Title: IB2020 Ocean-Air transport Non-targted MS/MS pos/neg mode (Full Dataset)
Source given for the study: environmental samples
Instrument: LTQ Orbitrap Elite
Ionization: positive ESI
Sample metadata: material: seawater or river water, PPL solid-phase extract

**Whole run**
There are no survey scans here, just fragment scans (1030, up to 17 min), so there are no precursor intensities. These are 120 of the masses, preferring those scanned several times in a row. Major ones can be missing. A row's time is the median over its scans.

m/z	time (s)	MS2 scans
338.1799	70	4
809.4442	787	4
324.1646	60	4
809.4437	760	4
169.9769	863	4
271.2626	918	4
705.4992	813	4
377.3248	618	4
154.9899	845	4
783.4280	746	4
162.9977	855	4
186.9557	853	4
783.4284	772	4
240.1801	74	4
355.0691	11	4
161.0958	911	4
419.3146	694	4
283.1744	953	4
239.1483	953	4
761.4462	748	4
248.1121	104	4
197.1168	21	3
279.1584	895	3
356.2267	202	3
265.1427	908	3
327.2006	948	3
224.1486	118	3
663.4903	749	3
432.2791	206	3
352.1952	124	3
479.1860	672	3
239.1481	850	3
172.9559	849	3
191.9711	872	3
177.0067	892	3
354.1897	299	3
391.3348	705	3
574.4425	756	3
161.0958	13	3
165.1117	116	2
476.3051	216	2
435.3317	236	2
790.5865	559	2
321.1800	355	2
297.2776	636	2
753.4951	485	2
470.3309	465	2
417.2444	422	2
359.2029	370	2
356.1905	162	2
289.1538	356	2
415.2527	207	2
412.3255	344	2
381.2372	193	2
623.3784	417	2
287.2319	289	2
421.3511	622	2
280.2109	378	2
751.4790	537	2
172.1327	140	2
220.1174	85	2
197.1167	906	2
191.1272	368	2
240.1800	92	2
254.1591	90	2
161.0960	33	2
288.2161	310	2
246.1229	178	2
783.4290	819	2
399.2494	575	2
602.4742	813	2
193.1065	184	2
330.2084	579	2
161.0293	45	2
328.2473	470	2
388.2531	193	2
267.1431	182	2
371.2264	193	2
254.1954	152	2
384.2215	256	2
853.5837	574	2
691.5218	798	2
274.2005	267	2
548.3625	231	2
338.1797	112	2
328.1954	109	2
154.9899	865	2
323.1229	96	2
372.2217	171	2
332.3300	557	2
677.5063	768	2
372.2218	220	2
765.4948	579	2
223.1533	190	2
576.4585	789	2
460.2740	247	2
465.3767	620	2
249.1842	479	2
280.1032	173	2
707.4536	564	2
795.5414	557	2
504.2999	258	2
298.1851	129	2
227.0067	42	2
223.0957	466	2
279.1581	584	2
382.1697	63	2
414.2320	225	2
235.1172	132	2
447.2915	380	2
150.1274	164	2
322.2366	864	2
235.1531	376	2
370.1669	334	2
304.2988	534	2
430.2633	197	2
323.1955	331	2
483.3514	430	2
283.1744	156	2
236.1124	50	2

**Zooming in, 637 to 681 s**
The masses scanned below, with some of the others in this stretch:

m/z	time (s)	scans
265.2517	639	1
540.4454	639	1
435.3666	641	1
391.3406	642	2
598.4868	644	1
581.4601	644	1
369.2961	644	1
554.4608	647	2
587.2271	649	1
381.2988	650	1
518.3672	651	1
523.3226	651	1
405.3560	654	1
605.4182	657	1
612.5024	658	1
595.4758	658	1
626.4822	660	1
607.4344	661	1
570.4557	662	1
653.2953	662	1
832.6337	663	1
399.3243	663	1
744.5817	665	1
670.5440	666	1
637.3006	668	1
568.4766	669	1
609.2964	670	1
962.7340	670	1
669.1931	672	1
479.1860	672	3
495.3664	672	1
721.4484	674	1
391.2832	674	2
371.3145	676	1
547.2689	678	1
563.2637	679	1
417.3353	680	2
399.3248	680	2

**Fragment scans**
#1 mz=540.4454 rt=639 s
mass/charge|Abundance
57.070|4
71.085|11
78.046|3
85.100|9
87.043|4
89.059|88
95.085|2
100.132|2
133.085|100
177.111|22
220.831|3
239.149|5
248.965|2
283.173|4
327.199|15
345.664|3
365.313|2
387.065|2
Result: [M+NH4]+ of C28H58O8; a weak lead is CCCCCCCCCCCCCCOCCOCCOCCOCCOCCOCCOCCO or something close to it. Confidence 0.58. Class: Organooxygen compounds.
Peak assignments: 327.199: C14H31O8+; 87.043: C4H7O2+; 85.100: C6H13+; 71.085: C5H11+

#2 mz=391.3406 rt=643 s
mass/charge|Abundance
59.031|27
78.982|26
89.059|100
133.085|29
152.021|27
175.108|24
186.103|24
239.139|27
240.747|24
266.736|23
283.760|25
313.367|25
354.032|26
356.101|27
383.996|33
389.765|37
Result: Composition C22H47O5+; not identified further. A better scan would help confirm this.

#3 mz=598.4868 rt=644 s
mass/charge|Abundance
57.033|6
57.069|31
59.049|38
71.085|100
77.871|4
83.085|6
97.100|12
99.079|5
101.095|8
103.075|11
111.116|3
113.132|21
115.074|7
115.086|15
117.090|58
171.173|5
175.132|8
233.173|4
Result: C31H68NO9+; most likely C31H64O9 as [M+NH4]+. No structure assigned. Confidence 0.89. Class: Organooxygen compounds.
Peak assignments: 175.132: C9H19O3+; 171.173: C11H23O+; 117.090: C6H13O2+; 115.074: C6H11O2+; 113.132: C8H17+; 103.075: C5H11O2+; 101.095: C6H13O+; 99.079: C6H11O+; 97.100: C7H13+; 83.085: C6H11+; 71.085: C5H11+; 59.049: C3H7O+; 57.069: C4H9+; 57.033: C3H5O+

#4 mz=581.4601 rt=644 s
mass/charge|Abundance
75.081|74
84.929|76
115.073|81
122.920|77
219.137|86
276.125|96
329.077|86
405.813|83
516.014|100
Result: Best ion formula, uncertain: C31H65O9+. Another ion of the same compound would help confirm this.

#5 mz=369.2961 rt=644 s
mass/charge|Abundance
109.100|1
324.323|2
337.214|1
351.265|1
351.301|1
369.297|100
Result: Composition C20H42NaO4+; not identified further. Another ion of the same compound would help confirm this.

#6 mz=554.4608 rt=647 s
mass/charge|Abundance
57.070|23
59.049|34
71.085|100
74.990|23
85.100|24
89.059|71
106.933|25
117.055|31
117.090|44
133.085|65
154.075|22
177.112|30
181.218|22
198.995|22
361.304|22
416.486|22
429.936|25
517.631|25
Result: C29H64NO8+; most likely C29H60O8 as [M+NH4]+. No structure assigned. Confidence 0.79.
Peak assignments: 117.090: C6H13O2+; 117.055: C5H9O3+; 85.100: C6H13+; 71.085: C5H11+; 59.049: C3H7O+; 57.070: C4H9+

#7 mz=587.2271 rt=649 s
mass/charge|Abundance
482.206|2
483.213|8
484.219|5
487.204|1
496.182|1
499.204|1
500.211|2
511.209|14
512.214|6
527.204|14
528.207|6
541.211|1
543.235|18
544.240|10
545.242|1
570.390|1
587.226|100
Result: Best ion formula, uncertain: C35H31N4O5+. A better scan would help confirm this. Confidence 0.73.
Possible structures for C35H30N4O5 [M+H]+ (probability): 27% C=CC1=C(C)c2cc3[nH]c(c(C=CC(=O)O)c3C)c3c4nc(cc5[nH]c(cc1n2)c(C)c5C=C)C(C)=C4C(=O)C3C(=O)OC; 73% not listed
Peak assignments: 587.226: precursor; 543.235: C34H31N4O3+ (CO2 lost); 527.204: C33H27N4O3+ (C2H4O2 lost); 511.209: C33H27N4O2+ (C2H4O3 lost); 482.206: C29H28N3O4+

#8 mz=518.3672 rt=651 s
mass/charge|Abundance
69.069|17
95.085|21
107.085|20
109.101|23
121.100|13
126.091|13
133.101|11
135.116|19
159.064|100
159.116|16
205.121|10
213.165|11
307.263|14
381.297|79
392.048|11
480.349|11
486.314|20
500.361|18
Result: Best ion formula, uncertain: C27H52NO8+. Confidence 0.70.
Possible structures for C27H48O8 [M+NH4]+ (probability): 13% 2,3-diacetyloxypropyl 12-acetyloxyoctadecanoate, CCCCCCC(CCCCCCCCCCC(=O)OCC(COC(C)=O)OC(C)=O)OC(C)=O; 7% 2,3-diacetyloxypropyl 10-acetyloxyoctadecanoate, CCCCCCCCC(CCCCCCCCC(=O)OCC(COC(C)=O)OC(C)=O)OC(C)=O; 7% 2,3-diacetyloxypropyl 9-acetyloxyoctadecanoate, CCCCCCCCCC(CCCCCCCC(=O)OCC(COC(C)=O)OC(C)=O)OC(C)=O; 3% 1,3-diacetyloxypropan-2-yl 9-acetyloxyoctadecanoate, CCCCCCCCCC(CCCCCCCC(=O)OC(COC(C)=O)COC(C)=O)OC(C)=O; 3% 2,3-diacetyloxypropyl 3-acetyloxyoctadecanoate, CCCCCCCCCCCCCCCC(CC(=O)OCC(COC(C)=O)OC(C)=O)OC(C)=O; 67% not listed
Peak assignments: 480.349: C24H50NO8+ (C3H2 lost); 381.297: C23H41O4+; 205.121: C13H17O2+; 159.116: C12H15+; 159.064: C7H11O4+; 135.116: C10H15+; 133.101: C10H13+; 121.100: C9H13+; 109.101: C8H13+; 107.085: C8H11+; 95.085: C7H11+; 69.069: C5H9+

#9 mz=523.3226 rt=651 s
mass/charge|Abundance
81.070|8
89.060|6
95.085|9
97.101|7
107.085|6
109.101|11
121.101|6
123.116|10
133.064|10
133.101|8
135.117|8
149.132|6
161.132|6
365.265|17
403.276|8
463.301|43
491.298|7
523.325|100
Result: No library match. Formula: undetermined. Precursor loses C2H4O2 to 463.301. Fragments with one fitting formula: 161.132 C12H17+, 123.116 C9H15+, 109.101 C8H13+, 107.085 C8H11+, 97.101 C7H13+, 95.085 C7H11+, 89.060 C4H9O2+, 81.070 C6H9+.

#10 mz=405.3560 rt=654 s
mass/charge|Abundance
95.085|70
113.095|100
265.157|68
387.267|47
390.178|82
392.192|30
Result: Composition C23H49O5+; not identified further. A better scan would help confirm this.

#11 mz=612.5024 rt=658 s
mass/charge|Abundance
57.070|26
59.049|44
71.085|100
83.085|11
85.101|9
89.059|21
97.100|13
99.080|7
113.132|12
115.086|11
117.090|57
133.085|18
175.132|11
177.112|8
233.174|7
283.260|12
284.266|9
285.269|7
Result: C32H70NO9+; most likely C32H66O9 as [M+NH4]+. No structure assigned. Confidence 0.97. Class: Organooxygen compounds.
Possible structures for C32H66O9 [M+NH4]+ (probability): 7% CCCCCCCCCCCCOCC(C)OCC(C)OCC(C)OCC(C)OCCOCCOCCOCCO; 5% CCCCCCCCOCC(C)OCC(C)OCC(C)OCC(C)OCC(C)OCC(C)OCC(C)OCC(C)O (in silico); 4% CCCCCCCCCCCCCCCCOCCOCCOCCOCCOCCOCCOCCOCCO; 84% not listed
Peak assignments: 233.174: C12H25O4+; 175.132: C9H19O3+; 117.090: C6H13O2+; 113.132: C8H17+; 99.080: C6H11O+; 97.100: C7H13+; 85.101: C6H13+; 83.085: C6H11+; 71.085: C5H11+; 59.049: C3H7O+; 57.070: C4H9+

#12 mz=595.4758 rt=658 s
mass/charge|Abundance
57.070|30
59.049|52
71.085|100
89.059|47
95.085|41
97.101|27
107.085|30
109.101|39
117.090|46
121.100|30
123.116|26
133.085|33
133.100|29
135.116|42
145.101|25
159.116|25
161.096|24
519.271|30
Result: C32H67O9+; most likely C32H66O9 as [M+H]+. No structure assigned. Confidence 0.76. Class: Organooxygen compounds. A better scan would help confirm this.
Peak assignments: 161.096: C11H13O+; 159.116: C12H15+; 145.101: C11H13+; 135.116: C10H15+; 133.100: C10H13+; 123.116: C9H15+; 121.100: C9H13+; 117.090: C6H13O2+; 109.101: C8H13+; 107.085: C8H11+; 97.101: C7H13+; 95.085: C7H11+; 71.085: C5H11+; 59.049: C3H7O+; 57.070: C4H9+

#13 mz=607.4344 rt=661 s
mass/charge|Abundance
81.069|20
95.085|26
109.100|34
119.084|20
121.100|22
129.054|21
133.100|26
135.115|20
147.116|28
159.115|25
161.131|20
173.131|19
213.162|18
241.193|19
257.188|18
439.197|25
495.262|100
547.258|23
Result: Best ion formula, uncertain: C39H59O5+. A better scan would help confirm this. Confidence 0.80.
Peak assignments: 257.188: C18H25O+; 213.162: C16H21+; 173.131: C13H17+; 161.131: C12H17+; 159.115: C12H15+; 147.116: C11H15+; 135.115: C10H15+; 133.100: C10H13+; 129.054: C6H9O3+; 121.100: C9H13+; 119.084: C9H11+; 109.100: C8H13+; 95.085: C7H11+; 81.069: C6H9+

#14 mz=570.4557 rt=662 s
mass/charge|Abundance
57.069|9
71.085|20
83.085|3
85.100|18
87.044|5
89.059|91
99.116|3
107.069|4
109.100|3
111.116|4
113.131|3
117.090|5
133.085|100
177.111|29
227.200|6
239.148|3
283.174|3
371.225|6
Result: [M+NH4]+ of C29H60O9; a weak lead is CCCCCCCCCCCCCOCCOCCOCCOCCOCCOCCOCCOCCO or something close to it. Confidence 0.52. Class: Organooxygen compounds.
Possible structures for C29H60O9 [M+NH4]+ (probability): 32% CCCCCCCCCCCCCOCCOCCOCCOCCOCCOCCOCCOCCO; 10% CC(C)CCCCCCCCCCOCCOCCOCCOCCOCCOCCOCCOCCO; 58% not listed
Peak assignments: 371.225: C16H35O9+; 227.200: C14H27O2+; 177.111: C8H17O4+; 133.085: C6H13O3+; 117.090: C6H13O2+; 107.069: C4H11O3+; 89.059: C4H9O2+; 87.044: C4H7O2+; 85.100: C6H13+; 71.085: C5H11+; 57.069: C4H9+

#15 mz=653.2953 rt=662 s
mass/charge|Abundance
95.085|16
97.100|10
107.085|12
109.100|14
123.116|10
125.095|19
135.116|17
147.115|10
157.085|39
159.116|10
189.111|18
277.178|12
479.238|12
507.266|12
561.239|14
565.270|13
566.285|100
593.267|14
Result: Best ion formula, uncertain: C37H41N4O7+. A better scan would help confirm this. Confidence 0.81.
Peak assignments: 566.285: C34H38N4O4+•; 479.238: C27H33N3O5+•; 277.178: C17H25O3+; 189.111: C9H17O4+; 159.116: C12H15+; 157.085: C8H13O3+; 147.115: C11H15+; 135.116: C10H15+; 125.095: C8H13O+; 123.116: C9H15+; 109.100: C8H13+; 107.085: C8H11+; 97.100: C7H13+; 95.085: C7H11+

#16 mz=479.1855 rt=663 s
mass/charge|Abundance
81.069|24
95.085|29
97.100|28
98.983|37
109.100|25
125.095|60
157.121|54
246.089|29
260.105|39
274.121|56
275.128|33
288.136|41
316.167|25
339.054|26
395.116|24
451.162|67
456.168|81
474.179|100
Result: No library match. Formula: undetermined. Fragments with one fitting formula: 157.121 C9H17O2+, 125.095 C8H13O+, 109.100 C8H13+, 97.100 C7H13+, 95.085 C7H11+, 81.069 C6H9+.

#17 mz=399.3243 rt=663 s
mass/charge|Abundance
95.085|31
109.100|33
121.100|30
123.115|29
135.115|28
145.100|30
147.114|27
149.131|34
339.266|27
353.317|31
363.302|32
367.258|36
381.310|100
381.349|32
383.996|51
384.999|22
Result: Composition C27H43O2+; not identified further.

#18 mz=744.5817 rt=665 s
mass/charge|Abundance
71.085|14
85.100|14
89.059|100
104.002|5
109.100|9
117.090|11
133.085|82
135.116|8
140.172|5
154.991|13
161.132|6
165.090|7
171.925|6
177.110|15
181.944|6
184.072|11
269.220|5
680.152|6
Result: [M+NH4]+ of C38H78O12; a weak lead is CCCCCCCCCCCCCCCCOCCOCCOCCOCCOCCOCCOCCOCCOCCOCCOCCO or something close to it. Confidence 0.58. Class: Organooxygen compounds.
Peak assignments: 177.110: C8H17O4+; 165.090: C10H13O2+; 161.132: C12H17+; 135.116: C10H15+; 133.085: C6H13O3+; 117.090: C6H13O2+; 109.100: C8H13+; 89.059: C4H9O2+; 85.100: C6H13+; 71.085: C5H11+

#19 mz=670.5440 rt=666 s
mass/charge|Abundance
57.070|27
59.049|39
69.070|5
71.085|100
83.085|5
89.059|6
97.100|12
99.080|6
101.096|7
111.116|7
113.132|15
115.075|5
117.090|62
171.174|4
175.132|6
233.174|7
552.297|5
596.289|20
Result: C35H76NO10+; most likely C35H72O10 as [M+NH4]+. No structure assigned. Confidence 0.89. Class: Organooxygen compounds.
Possible structures for C35H72O10 [M+NH4]+ (probability): 16% CCCCCCCCOCC(C)OCC(C)OCC(C)OCC(C)OCC(C)OCC(C)OCC(C)OCC(C)OCC(C)O (in silico); 84% not listed
Peak assignments: 233.174: C12H25O4+; 175.132: C9H19O3+; 171.174: C11H23O+; 117.090: C6H13O2+; 115.075: C6H11O2+; 113.132: C8H17+; 111.116: C8H15+; 101.096: C6H13O+; 99.080: C6H11O+; 97.100: C7H13+; 83.085: C6H11+; 71.085: C5H11+; 69.070: C5H9+; 59.049: C3H7O+; 57.070: C4H9+

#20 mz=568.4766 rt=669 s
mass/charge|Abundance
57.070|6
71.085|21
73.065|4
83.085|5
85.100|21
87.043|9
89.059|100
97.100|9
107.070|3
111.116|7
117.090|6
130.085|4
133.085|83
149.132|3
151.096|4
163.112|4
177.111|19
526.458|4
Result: [M+NH4]+ of C30H62O8; a weak lead is CCCCCCCCCCCCCCCCOCCOCCOCCOCCOCCOCCOCCO or something close to it. Confidence 0.64. Class: Organooxygen compounds.
Peak assignments: 117.090: C6H13O2+; 111.116: C8H15+; 97.100: C7H13+; 87.043: C4H7O2+; 85.100: C6H13+; 83.085: C6H11+; 73.065: C4H9O+; 71.085: C5H11+; 57.070: C4H9+

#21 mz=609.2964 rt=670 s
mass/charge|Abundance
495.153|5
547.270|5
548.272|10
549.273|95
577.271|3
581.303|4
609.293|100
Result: Best ion formula, uncertain: C36H39N4O5+. The selected precursor is its M+2 isotope peak. Confidence 0.57.

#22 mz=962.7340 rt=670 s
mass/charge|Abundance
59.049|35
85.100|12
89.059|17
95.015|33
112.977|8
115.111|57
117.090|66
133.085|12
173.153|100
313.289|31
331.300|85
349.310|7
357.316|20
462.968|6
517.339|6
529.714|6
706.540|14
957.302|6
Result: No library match. Formula: undetermined. Fragments with one fitting formula: 173.153 C10H21O2+, 133.085 C6H13O3+, 117.090 C6H13O2+, 115.111 C7H15O+, 89.059 C4H9O2+, 85.100 C6H13+, 59.049 C3H7O+.

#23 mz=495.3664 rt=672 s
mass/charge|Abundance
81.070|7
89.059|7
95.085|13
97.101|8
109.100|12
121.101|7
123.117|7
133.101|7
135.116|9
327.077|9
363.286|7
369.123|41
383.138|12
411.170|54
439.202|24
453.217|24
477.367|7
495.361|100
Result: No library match. Formula: undetermined. Fragments with one fitting formula: 135.116 C10H15+, 133.101 C10H13+, 121.101 C9H13+, 109.100 C8H13+, 97.101 C7H13+, 95.085 C7H11+, 89.059 C4H9O2+, 81.070 C6H9+.

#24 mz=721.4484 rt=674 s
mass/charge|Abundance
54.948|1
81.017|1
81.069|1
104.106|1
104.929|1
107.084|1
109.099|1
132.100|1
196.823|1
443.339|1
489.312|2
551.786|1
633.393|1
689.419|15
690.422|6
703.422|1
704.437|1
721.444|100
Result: Composition C38H66NaO11+; not identified further. A better scan would help confirm this. Confidence 0.91.
Peak assignments: 721.444: precursor; 689.419: C37H62NaO10+ (CH4O lost); 107.084: C8H11+; 81.069: C6H9+

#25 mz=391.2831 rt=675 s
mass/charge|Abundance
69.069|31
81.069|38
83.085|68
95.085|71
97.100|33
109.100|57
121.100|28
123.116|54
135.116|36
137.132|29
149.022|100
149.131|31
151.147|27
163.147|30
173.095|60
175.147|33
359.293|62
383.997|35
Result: C24H39O4+; most likely C24H38O4 as [M+H]+. No structure assigned. Confidence 0.84.
Peak assignments: 175.147: C13H19+; 173.095: C12H13O+; 163.147: C12H19+; 151.147: C11H19+; 149.131: C11H17+; 149.022: C8H5O3+; 137.132: C10H17+; 135.116: C10H15+; 123.116: C9H15+; 121.100: C9H13+; 109.100: C8H13+; 97.100: C7H13+; 95.085: C7H11+; 83.085: C6H11+; 81.069: C6H9+; 69.069: C5H9+

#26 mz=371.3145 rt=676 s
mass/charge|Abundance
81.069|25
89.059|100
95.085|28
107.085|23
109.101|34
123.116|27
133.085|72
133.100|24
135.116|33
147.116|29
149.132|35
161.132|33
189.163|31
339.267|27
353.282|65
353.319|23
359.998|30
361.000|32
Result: C22H43O4+; most likely C22H42O4 as [M+H]+. No structure assigned. Confidence 0.77.
Peak assignments: 189.163: C14H21+; 161.132: C12H17+; 149.132: C11H17+; 147.116: C11H15+; 135.116: C10H15+; 133.100: C10H13+; 123.116: C9H15+; 109.101: C8H13+; 107.085: C8H11+; 95.085: C7H11+; 81.069: C6H9+

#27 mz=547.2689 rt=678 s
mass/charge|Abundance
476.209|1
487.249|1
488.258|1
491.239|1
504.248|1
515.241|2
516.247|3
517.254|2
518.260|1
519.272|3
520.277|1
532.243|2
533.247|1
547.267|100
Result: Best ion formula, uncertain: C34H35N4O3+. Confidence 0.54.
Possible structures for C34H34N4O3 [M+H]+ (probability): 45% C=CC1=C(C)C2=NC1=CC1=NC(=CC3=C(C)C4=C(O)C5(OC)C(=O)CCC6C(=C5C4=N3)NC(=C2)C6C)C(CC)=C1C; 55% not listed
Peak assignments: 547.267: precursor; 532.243: C33H32N4O3+•; 519.272: C33H35N4O2+ (CO lost); 516.247: C33H32N4O2+•; 515.241: C33H31N4O2+ (CH4O lost); 504.248: C32H32N4O2+•; 476.209: C34H26N3+

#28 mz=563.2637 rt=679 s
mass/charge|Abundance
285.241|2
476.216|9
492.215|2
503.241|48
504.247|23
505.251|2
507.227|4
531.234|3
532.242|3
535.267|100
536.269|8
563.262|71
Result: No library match. Tentative formulas, best first: C33H39O8+ 0.09. Precursor loses CO to 535.267, C2H4O2 to 503.241.

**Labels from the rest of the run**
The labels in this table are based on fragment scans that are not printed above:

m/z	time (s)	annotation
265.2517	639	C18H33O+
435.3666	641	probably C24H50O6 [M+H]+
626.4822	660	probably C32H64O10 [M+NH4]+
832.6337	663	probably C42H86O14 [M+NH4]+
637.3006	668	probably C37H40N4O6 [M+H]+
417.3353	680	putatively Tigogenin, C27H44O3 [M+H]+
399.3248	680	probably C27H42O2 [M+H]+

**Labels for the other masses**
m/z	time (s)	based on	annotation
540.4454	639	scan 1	tentatively CCCCCCCCCCCCCCOCCOCCOCCOCCOCCOCCOCCO or an isomer, C28H58O8 [M+NH4]+, usually a lab contaminant
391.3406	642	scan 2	probably C22H47O5+
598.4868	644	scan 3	probably C31H64O9 [M+NH4]+
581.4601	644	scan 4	tentatively C31H65O9+
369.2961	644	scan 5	probably C20H42NaO4+
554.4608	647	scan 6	probably C29H60O8 [M+NH4]+
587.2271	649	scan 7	tentatively C35H31N4O5+
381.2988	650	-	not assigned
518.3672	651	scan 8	tentatively C27H52NO8+
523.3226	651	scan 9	not assigned
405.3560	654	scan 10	probably C23H49O5+
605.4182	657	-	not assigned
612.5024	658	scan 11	probably C32H66O9 [M+NH4]+
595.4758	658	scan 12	probably C32H66O9 [M+H]+
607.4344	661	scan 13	tentatively C39H59O5+
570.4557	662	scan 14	tentatively CCCCCCCCCCCCCOCCOCCOCCOCCOCCOCCOCCOCCO or an isomer, C29H60O9 [M+NH4]+, usually a lab contaminant
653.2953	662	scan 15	tentatively C37H41N4O7+
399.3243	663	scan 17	probably C27H43O2+
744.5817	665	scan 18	tentatively CCCCCCCCCCCCCCCCOCCOCCOCCOCCOCCOCCOCCOCCOCCOCCOCCO or an isomer, C38H78O12 [M+NH4]+, usually a lab contaminant
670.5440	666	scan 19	probably C35H72O10 [M+NH4]+
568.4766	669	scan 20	tentatively CCCCCCCCCCCCCCCCOCCOCCOCCOCCOCCOCCOCCO or an isomer, C30H62O8 [M+NH4]+, usually a lab contaminant
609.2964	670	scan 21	perhaps an isotope peak of C36H39N4O5+
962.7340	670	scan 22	not assigned
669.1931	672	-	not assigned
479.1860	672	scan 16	not assigned
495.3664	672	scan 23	not assigned
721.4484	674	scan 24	probably C38H66NaO11+
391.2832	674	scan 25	probably C24H38O4 [M+H]+
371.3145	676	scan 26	probably C22H42O4 [M+H]+
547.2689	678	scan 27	tentatively C34H35N4O3+
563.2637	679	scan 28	not assigned